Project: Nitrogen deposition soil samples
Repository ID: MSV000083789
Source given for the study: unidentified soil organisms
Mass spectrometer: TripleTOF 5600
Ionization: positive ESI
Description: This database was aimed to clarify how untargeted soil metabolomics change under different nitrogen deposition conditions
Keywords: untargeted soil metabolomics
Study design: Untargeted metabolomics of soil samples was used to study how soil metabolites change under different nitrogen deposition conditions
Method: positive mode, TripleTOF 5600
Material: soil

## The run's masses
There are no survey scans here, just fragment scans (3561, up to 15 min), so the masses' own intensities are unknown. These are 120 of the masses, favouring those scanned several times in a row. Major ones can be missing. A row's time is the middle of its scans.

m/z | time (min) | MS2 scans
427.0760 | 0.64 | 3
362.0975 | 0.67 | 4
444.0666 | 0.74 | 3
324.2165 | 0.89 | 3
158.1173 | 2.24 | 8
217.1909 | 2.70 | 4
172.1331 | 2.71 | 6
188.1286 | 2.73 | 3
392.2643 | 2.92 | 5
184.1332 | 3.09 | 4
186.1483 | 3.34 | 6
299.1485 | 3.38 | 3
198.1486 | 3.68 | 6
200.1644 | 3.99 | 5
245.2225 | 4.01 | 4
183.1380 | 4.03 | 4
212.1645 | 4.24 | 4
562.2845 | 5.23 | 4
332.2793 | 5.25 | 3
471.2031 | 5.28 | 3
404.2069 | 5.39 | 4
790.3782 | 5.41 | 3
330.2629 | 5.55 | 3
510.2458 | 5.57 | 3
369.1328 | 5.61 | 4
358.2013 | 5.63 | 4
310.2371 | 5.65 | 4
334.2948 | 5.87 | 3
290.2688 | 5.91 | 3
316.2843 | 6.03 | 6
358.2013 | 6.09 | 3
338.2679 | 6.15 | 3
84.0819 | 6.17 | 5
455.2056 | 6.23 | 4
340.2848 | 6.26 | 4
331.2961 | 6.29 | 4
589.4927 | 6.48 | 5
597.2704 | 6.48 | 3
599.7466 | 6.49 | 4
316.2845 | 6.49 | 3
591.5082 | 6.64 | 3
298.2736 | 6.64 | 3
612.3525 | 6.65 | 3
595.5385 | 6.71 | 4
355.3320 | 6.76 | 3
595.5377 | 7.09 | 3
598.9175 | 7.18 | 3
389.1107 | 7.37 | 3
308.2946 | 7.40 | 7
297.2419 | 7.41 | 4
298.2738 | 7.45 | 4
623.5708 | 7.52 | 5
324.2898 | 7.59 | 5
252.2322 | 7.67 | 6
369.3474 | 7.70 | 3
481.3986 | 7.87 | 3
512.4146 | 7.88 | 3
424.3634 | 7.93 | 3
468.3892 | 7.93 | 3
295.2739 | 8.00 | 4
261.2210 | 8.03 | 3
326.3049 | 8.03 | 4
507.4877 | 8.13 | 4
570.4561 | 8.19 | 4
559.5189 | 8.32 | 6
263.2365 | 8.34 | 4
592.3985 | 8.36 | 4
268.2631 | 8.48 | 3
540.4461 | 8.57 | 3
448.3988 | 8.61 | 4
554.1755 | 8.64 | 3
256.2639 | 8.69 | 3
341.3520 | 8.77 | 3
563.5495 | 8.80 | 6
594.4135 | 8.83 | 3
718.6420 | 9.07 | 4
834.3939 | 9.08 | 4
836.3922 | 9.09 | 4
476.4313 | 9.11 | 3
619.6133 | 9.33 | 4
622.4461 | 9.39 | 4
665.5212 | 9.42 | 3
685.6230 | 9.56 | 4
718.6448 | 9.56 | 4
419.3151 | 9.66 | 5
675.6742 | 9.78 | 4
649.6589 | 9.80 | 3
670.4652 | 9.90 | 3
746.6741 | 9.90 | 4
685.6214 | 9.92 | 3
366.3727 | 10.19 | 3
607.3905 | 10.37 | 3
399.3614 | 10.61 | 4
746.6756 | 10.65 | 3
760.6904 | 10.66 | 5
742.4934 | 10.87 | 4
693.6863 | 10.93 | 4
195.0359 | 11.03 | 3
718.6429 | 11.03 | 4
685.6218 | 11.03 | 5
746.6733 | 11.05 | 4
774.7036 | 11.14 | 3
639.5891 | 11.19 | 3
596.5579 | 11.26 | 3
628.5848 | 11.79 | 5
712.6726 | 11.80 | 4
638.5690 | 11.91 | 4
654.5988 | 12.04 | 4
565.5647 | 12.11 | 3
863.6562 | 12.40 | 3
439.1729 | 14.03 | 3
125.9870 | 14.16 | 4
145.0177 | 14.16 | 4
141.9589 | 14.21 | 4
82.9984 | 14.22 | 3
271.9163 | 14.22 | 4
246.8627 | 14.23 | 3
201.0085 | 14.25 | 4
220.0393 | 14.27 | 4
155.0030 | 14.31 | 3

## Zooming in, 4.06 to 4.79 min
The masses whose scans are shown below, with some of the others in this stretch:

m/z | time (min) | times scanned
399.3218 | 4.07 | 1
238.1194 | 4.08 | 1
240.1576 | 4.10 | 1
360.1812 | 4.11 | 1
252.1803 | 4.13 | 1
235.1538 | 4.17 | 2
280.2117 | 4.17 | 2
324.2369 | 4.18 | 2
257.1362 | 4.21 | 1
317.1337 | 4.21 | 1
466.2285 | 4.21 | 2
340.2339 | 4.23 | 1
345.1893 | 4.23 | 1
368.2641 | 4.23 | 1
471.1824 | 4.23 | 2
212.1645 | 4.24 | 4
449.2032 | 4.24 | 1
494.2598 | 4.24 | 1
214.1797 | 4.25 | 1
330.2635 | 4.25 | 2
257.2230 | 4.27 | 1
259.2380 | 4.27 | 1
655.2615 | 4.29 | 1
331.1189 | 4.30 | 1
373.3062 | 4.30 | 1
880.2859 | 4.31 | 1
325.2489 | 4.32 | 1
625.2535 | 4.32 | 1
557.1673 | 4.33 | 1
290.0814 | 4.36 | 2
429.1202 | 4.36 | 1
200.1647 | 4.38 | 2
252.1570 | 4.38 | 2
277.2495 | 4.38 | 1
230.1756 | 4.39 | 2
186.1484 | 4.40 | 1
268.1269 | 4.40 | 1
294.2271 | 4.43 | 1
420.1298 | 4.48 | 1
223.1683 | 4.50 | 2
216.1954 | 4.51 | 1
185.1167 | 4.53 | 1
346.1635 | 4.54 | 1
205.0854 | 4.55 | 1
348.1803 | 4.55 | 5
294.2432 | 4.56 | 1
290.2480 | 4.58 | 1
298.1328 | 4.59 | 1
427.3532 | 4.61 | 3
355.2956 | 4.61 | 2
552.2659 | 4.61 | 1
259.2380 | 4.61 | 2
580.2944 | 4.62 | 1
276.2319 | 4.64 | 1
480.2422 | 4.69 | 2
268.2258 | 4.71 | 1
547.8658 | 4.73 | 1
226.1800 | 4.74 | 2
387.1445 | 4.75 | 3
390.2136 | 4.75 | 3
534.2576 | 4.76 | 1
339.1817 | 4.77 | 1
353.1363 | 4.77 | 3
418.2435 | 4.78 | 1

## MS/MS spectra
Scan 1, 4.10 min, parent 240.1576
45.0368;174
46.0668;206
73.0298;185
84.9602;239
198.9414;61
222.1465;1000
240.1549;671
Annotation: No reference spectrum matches. Ranked ion formulas (unconfirmed): C13H22NO3+, score 0.87. Top candidate: [M+H]+ of C13H21NO3. Under C13H22NO3+: fragment formulas: 222.1465 C13H20NO2+, 73.0298 C3H5O2+, 46.0668 C2H8N+. Mass differences fit H2O to 222.1465.

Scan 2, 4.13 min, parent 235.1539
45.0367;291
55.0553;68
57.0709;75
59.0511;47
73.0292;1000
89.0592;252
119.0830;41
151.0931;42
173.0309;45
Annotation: Ion C11H23O5+, likely [M+H]+ of C11H22O5; structure open. (p = 0.98). Class: Carboxylic acids and derivatives.
Ranked candidates for C11H22O5 [M+H]+: 2-[2-(2-butoxyethoxy)ethoxy]ethyl formate, CCCCOCCOCCOCCOC=O: 0.20; not listed: 0.80
Peak formulas, by exact mass: 55.0553 C4H7+; 57.0709 C4H9+; 73.0292 C3H5O2+; 89.0592 C4H9O2+

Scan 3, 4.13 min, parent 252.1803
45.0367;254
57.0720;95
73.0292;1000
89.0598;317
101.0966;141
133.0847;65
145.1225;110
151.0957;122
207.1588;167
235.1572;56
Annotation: [M+NH4]+ of C11H22O5; a weak lead is 2-[2-(2-butoxyethoxy)ethoxy]ethyl formate, CCCCOCCOCCOCCOC=O or something close to it. (p = 0.52). Class: Carboxylic acids and derivatives.
Ranked candidates for C11H22O5 [M+NH4]+: 2-[2-(2-butoxyethoxy)ethoxy]ethyl formate, CCCCOCCOCCOCCOC=O: 0.42; not listed: 0.58
Peak formulas, by exact mass: 73.0292 C3H5O2+; 89.0598 C4H9O2+; 101.0966 C6H13O+; 133.0847 C6H13O3+; 145.1225 C8H17O2+; 151.0957 C6H15O4+; 207.1588 C10H23O4+ (CH3NO lost)

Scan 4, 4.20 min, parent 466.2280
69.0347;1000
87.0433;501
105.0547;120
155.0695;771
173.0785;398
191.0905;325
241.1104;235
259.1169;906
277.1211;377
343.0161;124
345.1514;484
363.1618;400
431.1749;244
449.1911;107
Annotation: The ion is C20H36NO11+. (p = 1.00). Class: Carboxylic acids and derivatives.
Peak formulas, by exact mass: 69.0347 C4H5O+; 87.0433 C4H7O2+; 105.0547 C4H9O3+; 155.0695 C8H11O3+; 191.0905 C8H15O5+; 259.1169 C12H19O6+; 345.1514 C16H25O8+; 363.1618 C16H27O9+

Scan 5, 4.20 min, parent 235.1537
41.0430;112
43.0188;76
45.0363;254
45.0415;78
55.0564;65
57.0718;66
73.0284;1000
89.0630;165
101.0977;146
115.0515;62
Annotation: Ion C11H23O5+, likely [M+H]+ of C11H22O5; structure open. (p = 0.98). Class: Carboxylic acids and derivatives.
Ranked candidates for C11H22O5 [M+H]+: 2-[2-(2-butoxyethoxy)ethoxy]ethyl formate, CCCCOCCOCCOCCOC=O: 0.20; not listed: 0.80
Peak formulas, by exact mass: 43.0188 C2H3O+; 73.0284 C3H5O2+; 101.0977 C6H13O+

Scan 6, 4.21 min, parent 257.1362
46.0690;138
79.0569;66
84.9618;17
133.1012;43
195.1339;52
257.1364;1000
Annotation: The ion is C11H22NaO5+. Another ion of the same compound would help confirm this.

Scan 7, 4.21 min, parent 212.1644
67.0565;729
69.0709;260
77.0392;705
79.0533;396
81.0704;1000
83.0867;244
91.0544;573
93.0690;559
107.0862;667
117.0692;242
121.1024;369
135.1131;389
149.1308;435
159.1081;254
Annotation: The ion is C12H22NO2+. (p = 1.00).
Peak formulas, by exact mass: 69.0709 C5H9+; 77.0392 C6H5+; 79.0533 C6H7+; 81.0704 C6H9+; 83.0867 C6H11+; 91.0544 C7H7+; 93.0690 C7H9+; 107.0862 C8H11+; 117.0692 C9H9+; 121.1024 C9H13+ (C3H9NO2 lost); 149.1308 C11H17+ (CH5NO2 lost)

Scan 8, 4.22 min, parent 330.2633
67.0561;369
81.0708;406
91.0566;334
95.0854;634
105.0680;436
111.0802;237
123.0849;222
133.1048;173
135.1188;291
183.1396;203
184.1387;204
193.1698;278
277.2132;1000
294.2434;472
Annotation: The ion is C18H36NO4+. (p = 0.96).
Peak formulas, by exact mass: 81.0708 C6H9+; 95.0854 C7H11+; 111.0802 C7H11O+; 183.1396 C11H19O2+; 277.2132 C18H29O2+ (2 H2O + NH3 lost); 294.2434 C18H32NO2+ (2 H2O lost)

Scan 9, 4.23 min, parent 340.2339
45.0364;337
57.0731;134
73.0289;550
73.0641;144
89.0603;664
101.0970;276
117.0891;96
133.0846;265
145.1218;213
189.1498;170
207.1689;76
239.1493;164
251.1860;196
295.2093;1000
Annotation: Ion C15H34NO7+, likely [M+NH4]+ of C15H30O7; structure open. (p = 0.91).
Ranked candidates for C15H30O7 [M+NH4]+: CCCCOCCOCCOCCOCCOCCOC=O (in silico): 0.23; not listed: 0.77
Peak formulas, by exact mass: 73.0289 C3H5O2+; 73.0641 C4H9O+; 89.0603 C4H9O2+; 101.0970 C6H13O+; 133.0846 C6H13O3+; 145.1218 C8H17O2+; 189.1498 C10H21O3+; 239.1493 C10H23O6+; 251.1860 C12H27O5+ (C3H7NO2 lost); 295.2093 C14H31O6+ (CH3NO lost)

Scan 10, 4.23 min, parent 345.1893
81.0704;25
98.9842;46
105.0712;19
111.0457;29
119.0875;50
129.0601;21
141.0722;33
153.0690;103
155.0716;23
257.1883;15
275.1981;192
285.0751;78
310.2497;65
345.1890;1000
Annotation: Appears at about the same time as scan 9, and together they fit one molecule, C15H30O7, as [M+NH4]+ there and [M+Na]+ here. That would make the ion C15H30NaO7+.

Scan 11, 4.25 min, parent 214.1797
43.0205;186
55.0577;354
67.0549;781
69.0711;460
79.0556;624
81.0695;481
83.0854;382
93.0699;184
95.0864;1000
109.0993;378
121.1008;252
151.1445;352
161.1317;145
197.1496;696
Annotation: The ion is C12H24NO2+. (p = 1.00).
Peak formulas, by exact mass: 67.0549 C5H7+; 69.0711 C5H9+; 79.0556 C6H7+; 81.0695 C6H9+; 83.0854 C6H11+; 93.0699 C7H9+; 95.0864 C7H11+; 121.1008 C9H13+; 161.1317 C12H17+ (2 H2O + NH3 lost)

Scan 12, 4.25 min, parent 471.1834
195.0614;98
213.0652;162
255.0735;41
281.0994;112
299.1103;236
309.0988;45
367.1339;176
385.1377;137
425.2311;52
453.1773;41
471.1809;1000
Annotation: [M+Na]+ of C20H32O11, probably CC(O)CC(=O)OC(C)CC(=O)OC(C)CC(=O)OC(C)CC(=O)OC(C)CC(=O)O. (p = 0.73). Class: Carboxylic acids and derivatives. This scan alone may not settle the call.
Ranked candidates for C20H32O11 [M+Na]+: CC(O)CC(=O)OC(C)CC(=O)OC(C)CC(=O)OC(C)CC(=O)OC(C)CC(=O)O: 0.73; not listed: 0.27
Peak formulas, by exact mass: 195.0614 C8H12NaO4+; 255.0735 C8H15O9+; 367.1339 C16H24NaO8+; 453.1773 C20H30NaO10+ (H2O lost); 471.1809 precursor

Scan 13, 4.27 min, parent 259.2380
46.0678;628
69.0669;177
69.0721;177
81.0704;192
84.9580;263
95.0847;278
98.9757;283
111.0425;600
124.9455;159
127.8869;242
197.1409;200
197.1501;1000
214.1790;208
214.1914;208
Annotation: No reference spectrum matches. No confident formula. Mass differences fit C2H7N to 214.1790. Small ions: 81.0704 C6H9+.

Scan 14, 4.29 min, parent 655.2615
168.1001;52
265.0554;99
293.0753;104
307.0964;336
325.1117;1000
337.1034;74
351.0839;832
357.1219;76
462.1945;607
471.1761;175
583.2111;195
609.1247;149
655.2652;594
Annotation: Ion C37H39N2O9+, likely [M+H]+ of C37H38N2O9; structure open. (p = 0.81).
Ranked candidates for C37H38N2O9 [M+H]+: COc1cc(C2Oc3c(OC)cc(C=CC(=O)NCCC(O)c4ccc(O)cc4)cc3C2C(=O)NCCc2ccc(O)cc2)ccc1O (in silico): 0.10; COc1ccc(CCNC(=O)C2c3cc(C=CC(=O)NCCc4ccc(O)cc4)cc(O)c3OC2c2ccc(OC)c(OC)c2)cc1O (in silico): 0.04; not listed: 0.86
Peak formulas, by exact mass: 168.1001 C9H14NO2+; 265.0554 C9H13O9+; 293.0753 C13H13N2O6+; 307.0964 C19H15O4+; 357.1219 C22H17N2O3+; 583.2111 C33H31N2O8+ (C4H8O lost); 655.2652 precursor

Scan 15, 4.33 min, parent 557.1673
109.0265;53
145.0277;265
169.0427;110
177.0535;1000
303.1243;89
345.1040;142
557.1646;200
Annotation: The ion is C28H29O12+. (p = 0.91).
Peak formulas, by exact mass: 145.0277 C9H5O2+; 177.0535 C10H9O3+; 303.1243 C17H19O5+; 557.1646 precursor

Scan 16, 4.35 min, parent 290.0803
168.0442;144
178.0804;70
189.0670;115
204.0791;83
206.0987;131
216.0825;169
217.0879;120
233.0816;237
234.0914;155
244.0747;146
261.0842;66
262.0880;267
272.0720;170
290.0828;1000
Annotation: Ion C18H12NO3+, likely [M+H]+ of C18H11NO3; structure open. (p = 0.94).
Ranked candidates for C18H11NO3 [M+H]+: O=C1C(=O)c2c([nH]c3ccccc23)C1=Cc1ccc(O)cc1: 0.22; 6-hydroxy-4-(1H-indol-3-yl)naphthalene-1,2-dione, O=C1C=C(c2c[nH]c3ccccc23)c2cc(O)ccc2C1=O: 0.03; not listed: 0.75
Peak formulas, by exact mass: 168.0442 C11H6NO+; 204.0791 C15H10N+ (C3H2O3 lost); 216.0825 C16H10N+ (C2H2O3 lost); 234.0914 C16H12NO+ (C2O2 lost); 244.0747 C17H10NO+ (CH2O2 lost); 262.0880 C17H12NO2+ (CO lost); 272.0720 C18H10NO2+ (H2O lost); 290.0828 precursor

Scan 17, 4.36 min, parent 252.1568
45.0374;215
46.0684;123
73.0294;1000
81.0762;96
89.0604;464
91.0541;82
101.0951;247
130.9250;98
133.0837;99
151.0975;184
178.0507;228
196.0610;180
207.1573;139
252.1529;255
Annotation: Ion C12H23NNaO3+, likely [M+Na]+ of C12H23NO3; structure open. (p = 0.93). Class: Fatty Acyls. Another ion of the same compound would help confirm this.
Peak formulas, by exact mass: 73.0294 C3H5O2+; 91.0541 C7H7+; 101.0951 C6H13O+

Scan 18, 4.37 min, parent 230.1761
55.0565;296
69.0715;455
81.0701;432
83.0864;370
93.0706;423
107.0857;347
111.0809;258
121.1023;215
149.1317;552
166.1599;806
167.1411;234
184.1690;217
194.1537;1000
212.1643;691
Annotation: Appears at about the same time as scan 17, and the two masses fit one molecule, C12H23NO3, as [M+Na]+ there and [M+H]+ here. That would make the ion C12H24NO3+.
Peak formulas, by exact mass: 69.0715 C5H9+; 81.0701 C6H9+; 83.0864 C6H11+; 93.0706 C7H9+; 107.0857 C8H11+; 111.0809 C7H11O+; 121.1023 C9H13+; 149.1317 C11H17+; 166.1599 C11H20N+ (CH2O2 + H2O lost); 184.1690 C11H22NO+ (CH2O2 lost); 194.1537 C12H20NO+ (2 H2O lost); 212.1643 C12H22NO2+ (H2O lost)

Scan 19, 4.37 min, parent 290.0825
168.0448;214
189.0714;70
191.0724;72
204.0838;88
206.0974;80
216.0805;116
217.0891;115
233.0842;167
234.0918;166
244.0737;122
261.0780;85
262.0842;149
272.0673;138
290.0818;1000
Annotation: Ion C18H12NO3+, likely [M+H]+ of C18H11NO3; structure open. (p = 0.95).
Ranked candidates for C18H11NO3 [M+H]+: O=C1C(=O)c2c([nH]c3ccccc23)C1=Cc1ccc(O)cc1: 0.22; 6-hydroxy-4-(1H-indol-3-yl)naphthalene-1,2-dione, O=C1C=C(c2c[nH]c3ccccc23)c2cc(O)ccc2C1=O: 0.03; not listed: 0.75
Peak formulas, by exact mass: 168.0448 C11H6NO+; 189.0714 C15H9+; 206.0974 C15H12N+ (C3O3 lost); 216.0805 C16H10N+ (C2H2O3 lost); 234.0918 C16H12NO+ (C2O2 lost); 244.0737 C17H10NO+ (CH2O2 lost); 262.0842 C17H12NO2+ (CO lost); 290.0818 precursor

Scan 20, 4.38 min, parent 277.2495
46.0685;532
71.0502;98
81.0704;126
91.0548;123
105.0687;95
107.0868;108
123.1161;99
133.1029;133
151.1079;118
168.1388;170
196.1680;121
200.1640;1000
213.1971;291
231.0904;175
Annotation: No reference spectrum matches. No confident formula.

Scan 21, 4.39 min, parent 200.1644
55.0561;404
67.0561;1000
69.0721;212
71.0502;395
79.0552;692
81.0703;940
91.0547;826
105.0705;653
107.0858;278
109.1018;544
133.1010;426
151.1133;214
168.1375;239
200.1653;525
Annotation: The ion is C11H22NO2+. (p = 1.00).
Peak formulas, by exact mass: 71.0502 C4H7O+; 79.0552 C6H7+; 81.0703 C6H9+; 91.0547 C7H7+; 105.0705 C8H9+; 107.0858 C8H11+; 109.1018 C8H13+ (C3H9NO2 lost); 133.1010 C10H13+; 151.1133 C10H15O+; 168.1375 C10H18NO+ (CH4O lost); 200.1653 precursor

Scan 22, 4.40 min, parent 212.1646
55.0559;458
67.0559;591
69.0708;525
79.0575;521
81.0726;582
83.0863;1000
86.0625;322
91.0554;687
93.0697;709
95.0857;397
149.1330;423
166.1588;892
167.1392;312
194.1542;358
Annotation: The ion is C12H22NO2+. (p = 1.00).
Peak formulas, by exact mass: 55.0559 C4H7+; 67.0559 C5H7+; 69.0708 C5H9+; 83.0863 C6H11+; 91.0554 C7H7+; 93.0697 C7H9+; 95.0857 C7H11+; 149.1330 C11H17+ (CH5NO2 lost); 166.1588 C11H20N+ (CH2O2 lost); 194.1542 C12H20NO+ (H2O lost)

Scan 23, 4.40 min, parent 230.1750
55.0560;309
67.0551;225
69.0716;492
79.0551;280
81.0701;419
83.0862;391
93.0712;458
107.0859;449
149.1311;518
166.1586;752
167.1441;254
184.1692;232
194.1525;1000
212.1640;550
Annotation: Elutes with scan 17, and together they fit one molecule, C12H23NO3, as [M+Na]+ there and [M+H]+ here. The ion is then C12H24NO3+.
Peak formulas, by exact mass: 55.0560 C4H7+; 67.0551 C5H7+; 69.0716 C5H9+; 79.0551 C6H7+; 81.0701 C6H9+; 83.0862 C6H11+; 93.0712 C7H9+; 107.0859 C8H11+; 149.1311 C11H17+; 166.1586 C11H20N+ (CH2O2 + H2O lost); 167.1441 C11H19O+ (CH5NO2 lost); 184.1692 C11H22NO+ (CH2O2 lost); 194.1525 C12H20NO+ (2 H2O lost); 212.1640 C12H22NO2+ (H2O lost)

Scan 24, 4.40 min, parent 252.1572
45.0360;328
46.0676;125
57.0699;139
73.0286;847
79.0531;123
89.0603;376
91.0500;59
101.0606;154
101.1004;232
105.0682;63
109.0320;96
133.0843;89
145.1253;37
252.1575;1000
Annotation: Ion C12H23NNaO3+, likely [M+Na]+ of C12H23NO3; structure open. (p = 0.93). Class: Fatty Acyls. Another ion of the same compound would help confirm this.
Peak formulas, by exact mass: 57.0699 C4H9+; 73.0286 C3H5O2+; 101.0606 C5H9O2+; 252.1575 precursor

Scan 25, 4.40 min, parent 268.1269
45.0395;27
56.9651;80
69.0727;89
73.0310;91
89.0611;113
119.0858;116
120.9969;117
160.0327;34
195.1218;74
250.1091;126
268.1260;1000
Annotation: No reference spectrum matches. No confident formula. Small ions: 89.0611 C4H9O2+.

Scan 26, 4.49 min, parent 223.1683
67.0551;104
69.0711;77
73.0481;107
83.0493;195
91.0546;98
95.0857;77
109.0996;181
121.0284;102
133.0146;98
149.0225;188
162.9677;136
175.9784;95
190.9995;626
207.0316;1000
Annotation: Ion C14H23O2+, likely [M+H]+ of C14H22O2; structure open. Much of the strong signal is not assigned to this ion.

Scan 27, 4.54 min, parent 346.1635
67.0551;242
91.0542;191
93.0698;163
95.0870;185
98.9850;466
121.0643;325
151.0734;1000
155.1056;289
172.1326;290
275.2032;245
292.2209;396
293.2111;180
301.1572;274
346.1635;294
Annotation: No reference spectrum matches. No confident formula. Small ions: 95.0870 C7H11+, 67.0551 C5H7+.

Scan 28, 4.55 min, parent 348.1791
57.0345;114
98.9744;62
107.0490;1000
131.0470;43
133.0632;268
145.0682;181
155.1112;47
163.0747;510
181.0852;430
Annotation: Ion C19H26NO5+, likely [M+NH4]+ of C19H22O5; structure open. (p = 0.89). Class: Benzene and substituted derivatives.
Ranked candidates for C19H22O5 [M+NH4]+: OCC(O)COc1ccc(Cc2ccc(OCC3CO3)cc2)cc1: 0.59; not listed: 0.41
Peak formulas, by exact mass: 57.0345 C3H5O+; 107.0490 C7H7O+; 133.0632 C9H9O+; 163.0747 C10H11O2+; 181.0852 C10H13O3+

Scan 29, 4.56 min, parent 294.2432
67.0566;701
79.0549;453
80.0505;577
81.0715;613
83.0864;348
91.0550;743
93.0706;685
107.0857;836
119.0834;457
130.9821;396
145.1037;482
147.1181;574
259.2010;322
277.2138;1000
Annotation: The ion is C18H32NO2+. (p = 0.99).
Peak formulas, by exact mass: 79.0549 C6H7+; 81.0715 C6H9+; 83.0864 C6H11+; 91.0550 C7H7+; 93.0706 C7H9+; 107.0857 C8H11+; 147.1181 C11H15+; 277.2138 C18H29O2+ (NH3 lost)

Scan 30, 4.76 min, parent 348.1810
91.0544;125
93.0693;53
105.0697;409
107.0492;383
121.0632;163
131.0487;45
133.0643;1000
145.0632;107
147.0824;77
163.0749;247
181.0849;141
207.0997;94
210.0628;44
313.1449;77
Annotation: Ion C19H26NO5+, likely [M+NH4]+ of C19H22O5; structure open. (p = 0.74).
Ranked candidates for C19H22O5 [M+NH4]+: OCC(O)COc1ccc(Cc2ccc(OCC3CO3)cc2)cc1: 0.09; OCC(O)COc1ccccc1Cc1ccccc1OCC1CO1: 0.06; OCC(O)COc1ccccc1Cc1ccc(OCC2CO2)cc1: 0.05; not listed: 0.80
Peak formulas, by exact mass: 91.0544 C7H7+; 93.0693 C7H9+; 105.0697 C8H9+; 107.0492 C7H7O+; 121.0632 C8H9O+; 131.0487 C9H7O+; 133.0643 C9H9O+; 145.0632 C10H9O+; 163.0749 C10H11O2+; 181.0849 C10H13O3+; 207.0997 C12H15O3+; 313.1449 C19H21O4+ (H2O + NH3 lost)

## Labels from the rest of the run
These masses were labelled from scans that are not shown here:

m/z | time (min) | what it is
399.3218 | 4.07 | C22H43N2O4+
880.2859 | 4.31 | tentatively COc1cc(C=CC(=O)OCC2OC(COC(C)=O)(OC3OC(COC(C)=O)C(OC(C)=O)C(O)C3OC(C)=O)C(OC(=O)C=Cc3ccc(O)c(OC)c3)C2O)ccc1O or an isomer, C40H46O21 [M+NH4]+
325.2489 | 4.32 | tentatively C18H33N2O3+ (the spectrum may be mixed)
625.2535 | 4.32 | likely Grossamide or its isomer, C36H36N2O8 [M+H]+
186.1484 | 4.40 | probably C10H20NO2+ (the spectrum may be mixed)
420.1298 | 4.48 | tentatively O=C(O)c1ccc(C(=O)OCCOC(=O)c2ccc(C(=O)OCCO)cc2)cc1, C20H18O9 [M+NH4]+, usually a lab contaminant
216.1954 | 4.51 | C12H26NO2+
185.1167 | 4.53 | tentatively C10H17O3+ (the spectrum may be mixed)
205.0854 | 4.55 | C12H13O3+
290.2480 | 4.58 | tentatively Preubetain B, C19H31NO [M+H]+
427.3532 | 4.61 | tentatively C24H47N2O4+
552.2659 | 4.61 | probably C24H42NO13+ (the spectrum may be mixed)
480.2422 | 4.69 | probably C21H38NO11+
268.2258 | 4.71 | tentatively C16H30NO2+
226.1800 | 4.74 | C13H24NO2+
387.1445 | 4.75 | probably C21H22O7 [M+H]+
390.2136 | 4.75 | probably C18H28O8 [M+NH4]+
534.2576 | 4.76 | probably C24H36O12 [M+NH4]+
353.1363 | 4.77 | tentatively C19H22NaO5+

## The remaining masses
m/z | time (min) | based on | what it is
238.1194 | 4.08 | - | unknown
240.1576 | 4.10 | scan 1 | unknown
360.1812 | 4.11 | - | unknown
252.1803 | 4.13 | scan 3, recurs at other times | tentatively 2-[2-(2-butoxyethoxy)ethoxy]ethyl formate or an isomer, C11H22O5 [M+NH4]+, usually a lab contaminant (perhaps background, or a peak's tail)
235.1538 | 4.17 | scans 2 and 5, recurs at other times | probably C11H22O5 [M+H]+ (perhaps background, or a peak's tail)
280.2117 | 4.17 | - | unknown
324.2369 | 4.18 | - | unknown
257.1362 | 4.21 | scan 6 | probably C11H22NaO5+
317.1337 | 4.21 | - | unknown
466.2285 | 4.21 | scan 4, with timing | probably [M+NH4]+ of the molecule that gives 471.1824 (C20H32O11)
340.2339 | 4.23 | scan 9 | probably C15H30O7 [M+NH4]+
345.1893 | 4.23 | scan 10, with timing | probably [M+Na]+ of the molecule that gives 340.2339 (C15H30O7)
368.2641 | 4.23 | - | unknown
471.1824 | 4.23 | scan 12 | likely CC(O)CC(=O)OC(C)CC(=O)OC(C)CC(=O)OC(C)CC(=O)OC(C)CC(=O)O, C20H32O11 [M+Na]+
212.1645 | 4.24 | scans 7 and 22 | C12H22NO2+
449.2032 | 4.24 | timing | probably [M+H]+ of the molecule that gives 471.1824 (C20H32O11)
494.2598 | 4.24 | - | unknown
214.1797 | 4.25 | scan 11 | C12H24NO2+
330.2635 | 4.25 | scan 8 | C18H36NO4+
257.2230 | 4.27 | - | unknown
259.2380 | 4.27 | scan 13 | unknown
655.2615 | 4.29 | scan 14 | probably C37H38N2O9 [M+H]+
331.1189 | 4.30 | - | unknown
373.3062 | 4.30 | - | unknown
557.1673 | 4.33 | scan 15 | C28H29O12+
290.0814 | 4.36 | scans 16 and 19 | probably C18H11NO3 [M+H]+
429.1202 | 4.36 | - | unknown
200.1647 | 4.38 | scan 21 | C11H22NO2+
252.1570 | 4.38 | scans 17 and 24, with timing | probably [M+Na]+ of the molecule that gives 230.1756 (C12H23NO3)
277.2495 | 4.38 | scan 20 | unknown
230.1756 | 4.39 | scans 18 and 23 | probably C12H23NO3 [M+H]+
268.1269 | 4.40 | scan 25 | unknown
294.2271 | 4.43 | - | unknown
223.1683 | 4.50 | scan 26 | probably C14H22O2 [M+H]+ (the spectrum may be mixed)
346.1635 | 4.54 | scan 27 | unknown
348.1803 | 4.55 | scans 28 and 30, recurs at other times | probably C19H22O5 [M+NH4]+ (perhaps background, or a peak's tail)
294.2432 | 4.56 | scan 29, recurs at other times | C18H32NO2+ (perhaps background, or a peak's tail)
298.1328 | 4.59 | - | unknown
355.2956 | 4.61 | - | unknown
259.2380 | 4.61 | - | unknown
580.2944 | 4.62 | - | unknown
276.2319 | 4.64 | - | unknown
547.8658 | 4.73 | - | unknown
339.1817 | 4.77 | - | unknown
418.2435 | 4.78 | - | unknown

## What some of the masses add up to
- At 4.23 min, 2 masses probably come from one molecule, C15H30O7: 340.2339 [M+NH4]+ and 345.1893 [M+Na]+.
- At 4.23 min, 3 masses probably come from one molecule, likely CC(O)CC(=O)OC(C)CC(=O)OC(C)CC(=O)OC(C)CC(=O)OC(C)CC(=O)O (C20H32O11): 471.1824 [M+Na]+, 449.2032 [M+H]+ and 466.2285 [M+NH4]+.
- At 4.39 min, 2 masses probably come from one molecule, C12H23NO3: 230.1756 [M+H]+ and 252.1570 [M+Na]+.